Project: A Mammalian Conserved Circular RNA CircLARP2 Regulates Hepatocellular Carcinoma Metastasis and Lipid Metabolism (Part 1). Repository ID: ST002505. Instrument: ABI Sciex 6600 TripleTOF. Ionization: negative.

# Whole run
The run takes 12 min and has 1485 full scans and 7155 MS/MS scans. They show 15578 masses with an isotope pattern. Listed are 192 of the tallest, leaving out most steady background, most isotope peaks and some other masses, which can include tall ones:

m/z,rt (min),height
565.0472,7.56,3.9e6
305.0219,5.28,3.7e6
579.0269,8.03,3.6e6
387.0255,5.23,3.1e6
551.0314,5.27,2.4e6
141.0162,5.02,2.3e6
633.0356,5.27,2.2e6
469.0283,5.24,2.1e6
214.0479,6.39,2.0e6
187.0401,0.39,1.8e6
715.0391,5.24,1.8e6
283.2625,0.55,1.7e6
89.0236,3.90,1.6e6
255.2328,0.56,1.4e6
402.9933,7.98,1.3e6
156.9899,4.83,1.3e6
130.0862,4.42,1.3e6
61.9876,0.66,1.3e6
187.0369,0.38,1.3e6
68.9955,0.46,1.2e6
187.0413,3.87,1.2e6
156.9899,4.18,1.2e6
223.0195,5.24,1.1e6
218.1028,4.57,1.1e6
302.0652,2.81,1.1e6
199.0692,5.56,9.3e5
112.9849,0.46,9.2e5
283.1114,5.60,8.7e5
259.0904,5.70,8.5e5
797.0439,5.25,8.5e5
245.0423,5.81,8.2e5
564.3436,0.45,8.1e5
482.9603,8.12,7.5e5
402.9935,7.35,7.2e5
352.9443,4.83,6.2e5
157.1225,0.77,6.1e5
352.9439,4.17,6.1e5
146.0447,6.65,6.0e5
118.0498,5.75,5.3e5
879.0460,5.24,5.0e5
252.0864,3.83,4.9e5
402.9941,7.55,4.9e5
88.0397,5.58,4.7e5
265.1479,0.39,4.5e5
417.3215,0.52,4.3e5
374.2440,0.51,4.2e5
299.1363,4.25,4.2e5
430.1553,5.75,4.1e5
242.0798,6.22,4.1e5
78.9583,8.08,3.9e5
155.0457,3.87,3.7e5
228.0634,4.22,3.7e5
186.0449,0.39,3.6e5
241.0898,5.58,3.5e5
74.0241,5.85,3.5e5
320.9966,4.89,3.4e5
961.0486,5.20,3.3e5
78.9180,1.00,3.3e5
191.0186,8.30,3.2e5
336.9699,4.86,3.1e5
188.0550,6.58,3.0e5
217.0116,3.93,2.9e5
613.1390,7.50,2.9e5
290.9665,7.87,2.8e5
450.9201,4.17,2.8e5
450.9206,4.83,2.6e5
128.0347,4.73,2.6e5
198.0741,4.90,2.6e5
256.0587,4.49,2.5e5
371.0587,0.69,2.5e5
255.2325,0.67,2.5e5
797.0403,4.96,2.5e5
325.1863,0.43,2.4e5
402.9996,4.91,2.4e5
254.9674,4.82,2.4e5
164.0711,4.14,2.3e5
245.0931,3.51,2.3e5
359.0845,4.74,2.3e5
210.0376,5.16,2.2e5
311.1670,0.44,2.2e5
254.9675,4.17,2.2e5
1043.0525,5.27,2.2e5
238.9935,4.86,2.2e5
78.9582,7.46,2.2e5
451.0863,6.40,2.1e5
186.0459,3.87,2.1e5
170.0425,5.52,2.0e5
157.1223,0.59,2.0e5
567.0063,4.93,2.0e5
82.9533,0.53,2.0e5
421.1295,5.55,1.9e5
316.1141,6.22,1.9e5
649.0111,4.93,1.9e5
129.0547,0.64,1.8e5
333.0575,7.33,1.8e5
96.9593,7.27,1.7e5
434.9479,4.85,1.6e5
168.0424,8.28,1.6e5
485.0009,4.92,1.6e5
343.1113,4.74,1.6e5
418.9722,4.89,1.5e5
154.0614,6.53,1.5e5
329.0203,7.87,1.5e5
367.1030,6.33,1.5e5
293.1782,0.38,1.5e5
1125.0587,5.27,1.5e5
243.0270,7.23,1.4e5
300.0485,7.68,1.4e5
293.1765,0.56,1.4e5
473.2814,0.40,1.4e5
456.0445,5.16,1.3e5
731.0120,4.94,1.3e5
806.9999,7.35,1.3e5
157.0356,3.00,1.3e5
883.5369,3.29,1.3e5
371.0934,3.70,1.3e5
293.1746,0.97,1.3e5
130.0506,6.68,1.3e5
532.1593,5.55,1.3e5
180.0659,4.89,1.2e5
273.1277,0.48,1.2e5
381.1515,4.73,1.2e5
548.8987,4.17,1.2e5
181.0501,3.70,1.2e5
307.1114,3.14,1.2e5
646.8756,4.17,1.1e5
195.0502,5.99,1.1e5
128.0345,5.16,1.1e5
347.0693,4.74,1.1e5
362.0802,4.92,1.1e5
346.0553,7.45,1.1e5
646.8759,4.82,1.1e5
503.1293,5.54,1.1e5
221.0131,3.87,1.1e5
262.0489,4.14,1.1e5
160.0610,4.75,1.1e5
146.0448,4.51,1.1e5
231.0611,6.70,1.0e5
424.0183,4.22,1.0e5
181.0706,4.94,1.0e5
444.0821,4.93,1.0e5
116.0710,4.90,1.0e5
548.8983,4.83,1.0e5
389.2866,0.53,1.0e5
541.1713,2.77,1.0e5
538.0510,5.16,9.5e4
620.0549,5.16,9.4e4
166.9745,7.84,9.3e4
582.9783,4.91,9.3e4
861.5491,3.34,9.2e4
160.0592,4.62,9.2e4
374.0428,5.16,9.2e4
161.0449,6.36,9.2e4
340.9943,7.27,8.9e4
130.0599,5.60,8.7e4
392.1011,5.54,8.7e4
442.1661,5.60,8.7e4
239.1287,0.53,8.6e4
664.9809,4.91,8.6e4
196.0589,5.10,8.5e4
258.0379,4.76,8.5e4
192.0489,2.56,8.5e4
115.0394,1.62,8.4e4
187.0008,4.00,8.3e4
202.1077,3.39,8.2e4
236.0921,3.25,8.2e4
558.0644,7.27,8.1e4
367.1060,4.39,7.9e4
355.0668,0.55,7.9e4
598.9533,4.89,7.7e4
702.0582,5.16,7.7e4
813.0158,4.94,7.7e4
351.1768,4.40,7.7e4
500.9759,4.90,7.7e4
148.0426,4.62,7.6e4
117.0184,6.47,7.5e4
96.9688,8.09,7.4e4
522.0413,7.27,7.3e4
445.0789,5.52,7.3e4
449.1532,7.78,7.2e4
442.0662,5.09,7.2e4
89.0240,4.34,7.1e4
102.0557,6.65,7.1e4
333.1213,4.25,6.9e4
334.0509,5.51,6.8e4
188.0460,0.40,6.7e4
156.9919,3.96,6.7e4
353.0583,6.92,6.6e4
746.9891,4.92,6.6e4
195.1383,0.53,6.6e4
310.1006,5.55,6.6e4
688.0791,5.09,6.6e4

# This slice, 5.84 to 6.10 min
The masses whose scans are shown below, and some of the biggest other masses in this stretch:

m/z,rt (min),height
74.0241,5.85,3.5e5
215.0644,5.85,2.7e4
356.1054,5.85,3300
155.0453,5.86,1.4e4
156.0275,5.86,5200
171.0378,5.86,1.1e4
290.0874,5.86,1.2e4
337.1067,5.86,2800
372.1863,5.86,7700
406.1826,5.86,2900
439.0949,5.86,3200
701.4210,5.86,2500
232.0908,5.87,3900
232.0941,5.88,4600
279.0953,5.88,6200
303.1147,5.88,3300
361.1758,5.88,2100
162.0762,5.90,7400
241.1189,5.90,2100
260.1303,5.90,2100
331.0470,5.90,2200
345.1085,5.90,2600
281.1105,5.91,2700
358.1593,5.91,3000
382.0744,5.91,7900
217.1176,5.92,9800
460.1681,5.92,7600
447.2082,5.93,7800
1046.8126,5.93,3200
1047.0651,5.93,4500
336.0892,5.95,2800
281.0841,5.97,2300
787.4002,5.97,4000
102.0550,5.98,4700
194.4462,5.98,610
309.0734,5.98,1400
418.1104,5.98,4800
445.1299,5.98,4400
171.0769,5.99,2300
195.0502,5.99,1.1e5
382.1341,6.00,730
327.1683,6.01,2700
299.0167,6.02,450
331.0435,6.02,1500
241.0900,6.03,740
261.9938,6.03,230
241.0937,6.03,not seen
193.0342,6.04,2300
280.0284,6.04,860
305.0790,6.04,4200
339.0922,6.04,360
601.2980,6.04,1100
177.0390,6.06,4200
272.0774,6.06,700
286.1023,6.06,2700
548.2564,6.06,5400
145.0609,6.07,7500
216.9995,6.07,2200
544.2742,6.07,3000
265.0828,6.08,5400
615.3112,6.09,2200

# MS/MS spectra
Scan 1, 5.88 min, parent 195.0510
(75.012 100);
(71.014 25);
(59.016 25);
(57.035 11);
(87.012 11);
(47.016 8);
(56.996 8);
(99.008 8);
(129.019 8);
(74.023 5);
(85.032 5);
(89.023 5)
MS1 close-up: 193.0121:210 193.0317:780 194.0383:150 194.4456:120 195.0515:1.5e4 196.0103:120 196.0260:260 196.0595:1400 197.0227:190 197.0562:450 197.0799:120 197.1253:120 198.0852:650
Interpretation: Tentative: Gluconic acid (C6H12O7, [M-H]-), O=C(O)C(O)C(O)C(O)C(O)CO, or a close isomer. (Organooxygen compounds).
Peak formulas, by exact mass:
  57.035 C3H5O-
  71.014 C3H3O2-
  89.023 C3H5O3-
  99.008 C4H3O3-
  129.019 C5H5O4-

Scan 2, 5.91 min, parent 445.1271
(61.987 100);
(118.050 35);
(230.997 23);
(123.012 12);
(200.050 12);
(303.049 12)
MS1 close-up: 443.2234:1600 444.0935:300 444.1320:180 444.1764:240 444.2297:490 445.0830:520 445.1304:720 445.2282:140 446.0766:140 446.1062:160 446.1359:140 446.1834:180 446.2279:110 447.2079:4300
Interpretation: Low-mass fragments fit 118.050 C4H8NO3-. Tentative formulas, best first: C18H25N2O9S- 0.28. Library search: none. The spectrum may be mixed.

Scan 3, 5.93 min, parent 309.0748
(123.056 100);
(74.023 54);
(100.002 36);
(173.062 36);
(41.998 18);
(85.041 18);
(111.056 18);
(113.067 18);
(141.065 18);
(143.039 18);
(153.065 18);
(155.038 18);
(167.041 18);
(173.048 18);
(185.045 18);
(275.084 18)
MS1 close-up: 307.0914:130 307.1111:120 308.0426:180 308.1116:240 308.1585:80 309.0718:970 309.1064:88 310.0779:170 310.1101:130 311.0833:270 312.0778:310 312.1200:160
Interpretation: Low-mass fragments fit 111.056 C5H7N2O-, 85.041 C3H5N2O-. No confident formula. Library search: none.

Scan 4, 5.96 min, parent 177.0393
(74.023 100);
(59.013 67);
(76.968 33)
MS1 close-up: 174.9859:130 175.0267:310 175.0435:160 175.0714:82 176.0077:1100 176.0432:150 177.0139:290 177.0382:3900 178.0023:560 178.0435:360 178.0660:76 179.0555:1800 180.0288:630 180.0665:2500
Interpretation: Tentative composition C6H9O6-. A better scan would help confirm this. Some main peaks are unassigned, so the spectrum may be mixed.

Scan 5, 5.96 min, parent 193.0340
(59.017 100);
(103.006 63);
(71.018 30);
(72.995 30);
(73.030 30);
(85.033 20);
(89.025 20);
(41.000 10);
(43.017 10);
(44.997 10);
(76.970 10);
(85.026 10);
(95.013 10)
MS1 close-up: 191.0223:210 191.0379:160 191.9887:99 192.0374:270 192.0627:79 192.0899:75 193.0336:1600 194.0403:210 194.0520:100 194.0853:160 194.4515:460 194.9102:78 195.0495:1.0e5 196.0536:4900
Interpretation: Ion formula C6H9O7-; adduct and structure open. A better scan would help confirm this. Some main peaks are unassigned, so the spectrum may be mixed.

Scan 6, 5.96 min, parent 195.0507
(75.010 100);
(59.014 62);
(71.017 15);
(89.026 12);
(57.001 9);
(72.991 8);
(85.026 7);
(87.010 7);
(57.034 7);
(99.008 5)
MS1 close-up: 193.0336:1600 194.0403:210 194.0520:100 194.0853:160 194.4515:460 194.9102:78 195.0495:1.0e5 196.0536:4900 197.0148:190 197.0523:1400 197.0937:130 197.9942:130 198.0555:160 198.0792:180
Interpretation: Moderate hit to Gluconic acid, O=C(O)C(O)C(O)C(O)C(O)CO; C6H12O7 as [M-H]-. The formula is firmer than the structure. (Organooxygen compounds).
Peak formulas, by exact mass:
  57.034 C3H5O-
  59.014 C2H3O2-
  99.008 C4H3O3-

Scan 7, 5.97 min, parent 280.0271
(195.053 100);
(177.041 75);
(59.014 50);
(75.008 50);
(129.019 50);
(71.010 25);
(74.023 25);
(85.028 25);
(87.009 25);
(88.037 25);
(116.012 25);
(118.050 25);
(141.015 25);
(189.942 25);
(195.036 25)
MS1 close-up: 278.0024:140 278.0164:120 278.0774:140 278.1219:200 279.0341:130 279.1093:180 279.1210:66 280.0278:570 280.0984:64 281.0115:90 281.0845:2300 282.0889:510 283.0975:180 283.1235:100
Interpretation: Low-mass fragments fit 87.009 C3H3O3-, 75.008 C2H3O3-, 59.014 C2H3O2-. No confident formula. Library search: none.

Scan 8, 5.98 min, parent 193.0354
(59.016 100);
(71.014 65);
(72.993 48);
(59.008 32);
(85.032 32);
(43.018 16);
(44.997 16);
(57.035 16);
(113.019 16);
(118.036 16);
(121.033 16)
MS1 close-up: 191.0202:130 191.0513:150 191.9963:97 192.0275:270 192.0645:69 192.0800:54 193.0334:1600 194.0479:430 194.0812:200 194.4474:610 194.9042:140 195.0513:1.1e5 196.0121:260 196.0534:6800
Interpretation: Ion formula C6H9O7-; adduct and structure open. A better scan would help confirm this. Some main peaks are unassigned, so the spectrum may be mixed.

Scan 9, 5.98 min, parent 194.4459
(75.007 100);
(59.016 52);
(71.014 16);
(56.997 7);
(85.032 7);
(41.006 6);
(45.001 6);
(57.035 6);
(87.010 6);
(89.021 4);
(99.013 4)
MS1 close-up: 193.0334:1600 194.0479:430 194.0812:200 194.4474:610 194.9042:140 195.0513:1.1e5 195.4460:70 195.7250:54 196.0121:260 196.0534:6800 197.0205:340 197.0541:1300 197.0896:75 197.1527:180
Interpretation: No confident formula. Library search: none. The spectrum may be mixed.

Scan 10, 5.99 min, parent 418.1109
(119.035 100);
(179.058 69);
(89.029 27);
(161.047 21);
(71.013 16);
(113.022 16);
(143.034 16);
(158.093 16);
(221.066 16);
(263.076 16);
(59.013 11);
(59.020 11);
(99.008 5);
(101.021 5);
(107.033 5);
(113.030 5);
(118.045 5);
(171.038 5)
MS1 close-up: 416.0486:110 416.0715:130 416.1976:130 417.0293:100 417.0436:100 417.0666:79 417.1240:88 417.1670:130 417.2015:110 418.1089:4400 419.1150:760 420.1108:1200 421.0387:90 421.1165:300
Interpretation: Ion C14H25ClNO11-, likely [M+Cl]- of C14H25NO11; structure open. Class: Organooxygen compounds. A better scan would help confirm this.
Peak formulas, by exact mass:
  99.008 C4H3O3-
  119.035 C4H7O4-
  143.034 C6H7O4-
  179.058 C9H9NO3-•
  221.066 C8H13O7-
  263.076 C10H15O8-
Candidates for C14H25NO11 [M+Cl]-, with the chance of each:
  Glycan Lacto-N-biose, CC(=O)NC1C(O)OC(CO)C(O)C1OC1OC(CO)C(O)C(O)C1O (0.24)
  Gal.beta.1-4GlcNAc, CC(=O)NC1C(O)OC(CO)C(OC2OC(CO)C(O)C(O)C2O)C1O (0.11)
  beta-Galp-(1->6)-GlcNAcp, CC(=O)NC1C(O)OC(COC2OC(CO)C(O)C(O)C2O)C(O)C1O (0.06)
  beta-GalNAc-(1->4)-Gal, CC(=O)NC1C(OC2C(CO)OC(O)C(O)C2O)OC(CO)C(O)C1O (0.06)
  GlcNAcbeta1-3Galbeta, CC(=O)NC1C(OC2C(O)C(O)OC(CO)C2O)OC(CO)C(O)C1O (0.05)
  none of these (0.48)

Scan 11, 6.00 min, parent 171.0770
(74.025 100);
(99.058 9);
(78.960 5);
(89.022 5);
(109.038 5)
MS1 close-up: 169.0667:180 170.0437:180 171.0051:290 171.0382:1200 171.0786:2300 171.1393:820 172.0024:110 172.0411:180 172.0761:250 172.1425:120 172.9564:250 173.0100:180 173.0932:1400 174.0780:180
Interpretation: Ion C7H11N2O3-, likely [M-H]- of C7H12N2O3; structure open. Class: Carboxylic acids and derivatives.
Peak formulas, by exact mass:
  74.025 C2H4NO2- loss of C5H7NO
Candidates for C7H12N2O3 [M-H]-, with the chance of each:
  H-pro-gly-oh, O=C(O)CNC(=O)C1CCCN1 (0.14)
  O=C(O)CNC(=O)CCN1CC1 (in silico) (0.10)
  2-(cyclobutylcarbamoylamino)acetic acid, O=C(O)CNC(=O)NC1CCC1 (0.08)
  none of these (0.68)

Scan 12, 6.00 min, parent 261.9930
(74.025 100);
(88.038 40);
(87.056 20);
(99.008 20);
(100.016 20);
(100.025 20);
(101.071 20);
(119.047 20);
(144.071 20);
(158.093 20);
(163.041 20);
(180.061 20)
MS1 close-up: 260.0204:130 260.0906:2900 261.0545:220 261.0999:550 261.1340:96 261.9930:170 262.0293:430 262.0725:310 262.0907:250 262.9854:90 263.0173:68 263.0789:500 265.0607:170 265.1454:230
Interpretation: No confident formula. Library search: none. The spectrum may be mixed.

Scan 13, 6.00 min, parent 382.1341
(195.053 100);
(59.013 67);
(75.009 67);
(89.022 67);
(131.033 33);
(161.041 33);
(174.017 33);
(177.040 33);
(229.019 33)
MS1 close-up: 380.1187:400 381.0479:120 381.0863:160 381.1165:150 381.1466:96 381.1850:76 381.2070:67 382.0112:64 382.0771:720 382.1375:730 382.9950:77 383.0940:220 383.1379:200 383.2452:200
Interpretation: [M-H]- of C14H25NO11; a weak lead is Gal.beta.1-4GlcNAc, CC(=O)NC1C(O)OC(CO)C(OC2OC(CO)C(O)C(O)C2O)C1O or something close to it. The spectrum may be mixed.
Peak formulas, by exact mass:
  75.009 C2H3O3-
  174.017 C6H6O6-•
  177.040 C6H9O6-
  195.053 C9H9NO4-•

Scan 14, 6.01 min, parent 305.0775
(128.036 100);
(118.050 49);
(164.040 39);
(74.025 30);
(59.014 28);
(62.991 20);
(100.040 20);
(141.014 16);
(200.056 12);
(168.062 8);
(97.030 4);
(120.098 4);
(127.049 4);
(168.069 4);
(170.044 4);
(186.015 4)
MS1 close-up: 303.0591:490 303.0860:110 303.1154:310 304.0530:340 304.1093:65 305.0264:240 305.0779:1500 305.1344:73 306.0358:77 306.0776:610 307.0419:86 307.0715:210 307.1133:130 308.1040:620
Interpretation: Low-mass fragments fit 128.036 C5H6NO3-, 118.050 C4H8NO3-, 100.040 C4H6NO2-, 74.025 C2H4NO2-, 59.014 C2H3O2-. Commonly read as 74.025 (glycinate), though other structures fit. No confident formula. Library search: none.

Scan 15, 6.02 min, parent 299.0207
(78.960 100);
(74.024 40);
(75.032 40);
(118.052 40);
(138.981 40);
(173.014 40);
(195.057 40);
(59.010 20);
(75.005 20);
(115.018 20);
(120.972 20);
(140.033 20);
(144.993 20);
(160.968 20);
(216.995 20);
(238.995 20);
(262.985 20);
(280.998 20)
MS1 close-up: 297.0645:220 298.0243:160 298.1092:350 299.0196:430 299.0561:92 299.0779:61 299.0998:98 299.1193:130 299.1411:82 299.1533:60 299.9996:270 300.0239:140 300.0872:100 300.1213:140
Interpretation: Low-mass fragments fit 118.052 C4H8NO3-, 74.024 C2H4NO2-. Commonly read as 74.024 (glycinate), though other structures fit. No confident formula. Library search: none. The spectrum may be mixed.

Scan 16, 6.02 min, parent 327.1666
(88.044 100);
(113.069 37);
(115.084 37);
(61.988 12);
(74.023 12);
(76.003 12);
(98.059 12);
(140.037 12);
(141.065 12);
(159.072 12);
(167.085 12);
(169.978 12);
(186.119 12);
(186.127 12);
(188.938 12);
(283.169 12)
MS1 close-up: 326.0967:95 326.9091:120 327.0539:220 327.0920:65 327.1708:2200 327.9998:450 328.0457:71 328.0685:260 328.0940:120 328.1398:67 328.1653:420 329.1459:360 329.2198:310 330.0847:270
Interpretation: Tentative composition C14H23N4O5-.

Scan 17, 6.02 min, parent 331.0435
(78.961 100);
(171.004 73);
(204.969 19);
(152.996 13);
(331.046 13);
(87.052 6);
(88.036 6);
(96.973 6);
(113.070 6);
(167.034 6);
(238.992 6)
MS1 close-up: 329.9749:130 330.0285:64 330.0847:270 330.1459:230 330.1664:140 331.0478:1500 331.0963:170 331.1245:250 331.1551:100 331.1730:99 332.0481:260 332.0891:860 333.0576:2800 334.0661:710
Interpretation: Tentative composition C9H16O11P-. A better scan would help confirm this. Some main peaks are unassigned, so the spectrum may be mixed.

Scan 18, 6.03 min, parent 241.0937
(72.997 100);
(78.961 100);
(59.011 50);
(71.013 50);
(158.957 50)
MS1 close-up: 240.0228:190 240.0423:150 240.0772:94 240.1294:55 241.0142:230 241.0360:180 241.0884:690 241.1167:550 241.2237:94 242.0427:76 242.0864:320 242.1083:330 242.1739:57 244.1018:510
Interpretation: Tentative composition C9H13N4O4-. Some main peaks are unassigned, so the spectrum may be mixed.

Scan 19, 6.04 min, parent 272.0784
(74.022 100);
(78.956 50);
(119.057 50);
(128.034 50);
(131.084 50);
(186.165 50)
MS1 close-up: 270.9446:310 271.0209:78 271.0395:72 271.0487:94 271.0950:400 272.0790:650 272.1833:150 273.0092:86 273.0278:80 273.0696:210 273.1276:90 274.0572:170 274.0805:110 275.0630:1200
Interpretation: Tentative composition C11H14NO7-. This ion alone may not settle the call. Some main peaks are unassigned, so the spectrum may be mixed.

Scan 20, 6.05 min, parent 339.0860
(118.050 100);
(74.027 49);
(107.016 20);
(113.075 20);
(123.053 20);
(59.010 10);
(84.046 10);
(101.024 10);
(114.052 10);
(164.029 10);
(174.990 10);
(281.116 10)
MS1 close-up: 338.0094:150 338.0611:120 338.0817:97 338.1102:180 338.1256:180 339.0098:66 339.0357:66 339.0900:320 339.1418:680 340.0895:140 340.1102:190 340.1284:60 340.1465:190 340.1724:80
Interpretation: Low-mass fragments fit 118.050 C4H8NO3-, 101.024 C4H5O3-, 84.046 C4H6NO-. No confident formula. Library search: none.

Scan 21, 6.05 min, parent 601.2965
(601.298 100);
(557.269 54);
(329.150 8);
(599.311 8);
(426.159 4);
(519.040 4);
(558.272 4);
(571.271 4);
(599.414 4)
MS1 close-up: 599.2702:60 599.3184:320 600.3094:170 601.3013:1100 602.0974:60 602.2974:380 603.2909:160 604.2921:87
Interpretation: Tentative formulas, best first: C28H45N2O12- 0.12. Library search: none.

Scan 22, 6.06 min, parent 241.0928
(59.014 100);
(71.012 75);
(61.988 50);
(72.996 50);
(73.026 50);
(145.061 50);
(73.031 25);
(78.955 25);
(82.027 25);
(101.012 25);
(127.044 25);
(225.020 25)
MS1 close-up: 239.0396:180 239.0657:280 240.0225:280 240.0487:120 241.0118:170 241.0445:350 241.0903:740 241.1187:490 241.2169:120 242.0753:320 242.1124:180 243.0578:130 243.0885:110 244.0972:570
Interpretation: Tentative composition C8H17O8-. A better scan would help confirm this. Some main peaks are unassigned, so the spectrum may be mixed. The spectrum may be mixed.

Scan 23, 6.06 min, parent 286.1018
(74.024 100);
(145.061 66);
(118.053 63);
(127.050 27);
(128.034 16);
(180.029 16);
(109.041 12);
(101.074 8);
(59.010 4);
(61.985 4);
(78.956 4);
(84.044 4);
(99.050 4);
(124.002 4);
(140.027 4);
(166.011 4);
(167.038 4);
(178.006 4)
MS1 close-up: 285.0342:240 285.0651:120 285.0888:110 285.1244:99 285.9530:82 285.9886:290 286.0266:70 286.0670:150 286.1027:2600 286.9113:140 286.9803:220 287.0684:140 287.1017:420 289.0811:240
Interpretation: Low-mass fragments fit 145.061 C5H9N2O3-, 74.024 C2H4NO2-. Commonly read as 74.024 (glycinate), though other structures fit. No confident formula. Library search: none.

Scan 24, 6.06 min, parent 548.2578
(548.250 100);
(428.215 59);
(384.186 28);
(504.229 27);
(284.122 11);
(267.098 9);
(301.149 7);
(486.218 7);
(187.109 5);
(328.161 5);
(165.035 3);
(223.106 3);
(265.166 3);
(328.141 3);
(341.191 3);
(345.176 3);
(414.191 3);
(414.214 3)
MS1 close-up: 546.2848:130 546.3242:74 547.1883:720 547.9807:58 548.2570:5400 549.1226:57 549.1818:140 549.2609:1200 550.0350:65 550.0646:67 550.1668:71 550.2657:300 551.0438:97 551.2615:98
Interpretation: No confident formula. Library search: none.

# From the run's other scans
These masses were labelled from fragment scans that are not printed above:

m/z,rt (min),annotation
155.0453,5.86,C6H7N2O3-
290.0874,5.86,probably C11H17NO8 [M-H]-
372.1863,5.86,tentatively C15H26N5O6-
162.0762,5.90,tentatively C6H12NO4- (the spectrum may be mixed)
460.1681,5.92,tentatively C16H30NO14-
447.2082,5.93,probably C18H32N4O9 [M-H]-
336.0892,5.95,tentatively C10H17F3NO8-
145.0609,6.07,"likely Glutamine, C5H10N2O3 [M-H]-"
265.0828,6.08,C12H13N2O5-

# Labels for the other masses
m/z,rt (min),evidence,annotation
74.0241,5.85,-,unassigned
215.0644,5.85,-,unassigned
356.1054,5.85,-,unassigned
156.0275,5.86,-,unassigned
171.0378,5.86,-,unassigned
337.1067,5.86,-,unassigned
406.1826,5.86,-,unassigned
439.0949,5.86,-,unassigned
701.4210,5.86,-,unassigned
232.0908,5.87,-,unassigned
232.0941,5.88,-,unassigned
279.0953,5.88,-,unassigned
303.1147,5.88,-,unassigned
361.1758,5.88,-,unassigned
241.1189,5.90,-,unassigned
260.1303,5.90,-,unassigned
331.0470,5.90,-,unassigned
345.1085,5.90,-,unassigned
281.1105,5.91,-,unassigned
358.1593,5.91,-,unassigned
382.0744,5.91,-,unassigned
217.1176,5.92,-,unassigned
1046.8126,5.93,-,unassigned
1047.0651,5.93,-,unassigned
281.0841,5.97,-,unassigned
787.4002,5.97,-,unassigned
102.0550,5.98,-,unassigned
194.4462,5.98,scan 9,unassigned
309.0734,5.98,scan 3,unassigned
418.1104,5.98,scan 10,probably C14H25NO11 [M+Cl]-
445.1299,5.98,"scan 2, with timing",probably [M+NO3]- of the molecule that gives 418.1104 (C14H25NO11)
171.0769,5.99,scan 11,probably C7H12N2O3 [M-H]-
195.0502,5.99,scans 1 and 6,"tentatively Gluconic acid or an isomer, C6H12O7 [M-H]-"
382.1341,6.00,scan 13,"tentatively Gal.beta.1-4GlcNAc or an isomer, C14H25NO11 [M-H]- (the spectrum may be mixed)"
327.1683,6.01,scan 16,tentatively C14H23N4O5-
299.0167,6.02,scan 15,unassigned
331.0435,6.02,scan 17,tentatively C9H16O11P- (the spectrum may be mixed)
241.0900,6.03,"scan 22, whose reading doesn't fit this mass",unassigned
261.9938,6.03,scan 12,unassigned
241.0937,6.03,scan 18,"tentatively C9H13N4O4- (the spectrum may be mixed) (not in the survey scan, so doubtful)"
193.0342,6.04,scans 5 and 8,probably C6H9O7- (the spectrum may be mixed)
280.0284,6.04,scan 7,unassigned
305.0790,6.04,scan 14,unassigned
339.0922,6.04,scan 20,unassigned
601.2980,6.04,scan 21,unassigned
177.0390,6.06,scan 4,tentatively C6H9O6- (the spectrum may be mixed)
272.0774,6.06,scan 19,tentatively C11H14NO7- (the spectrum may be mixed)
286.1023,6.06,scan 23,unassigned
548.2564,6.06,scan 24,unassigned
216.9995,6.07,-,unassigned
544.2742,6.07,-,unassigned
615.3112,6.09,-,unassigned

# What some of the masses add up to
- At 5.98 min, 2 masses probably come from one molecule, C14H25NO11: 418.1104 [M+Cl]- and 445.1299 [M+NO3]-.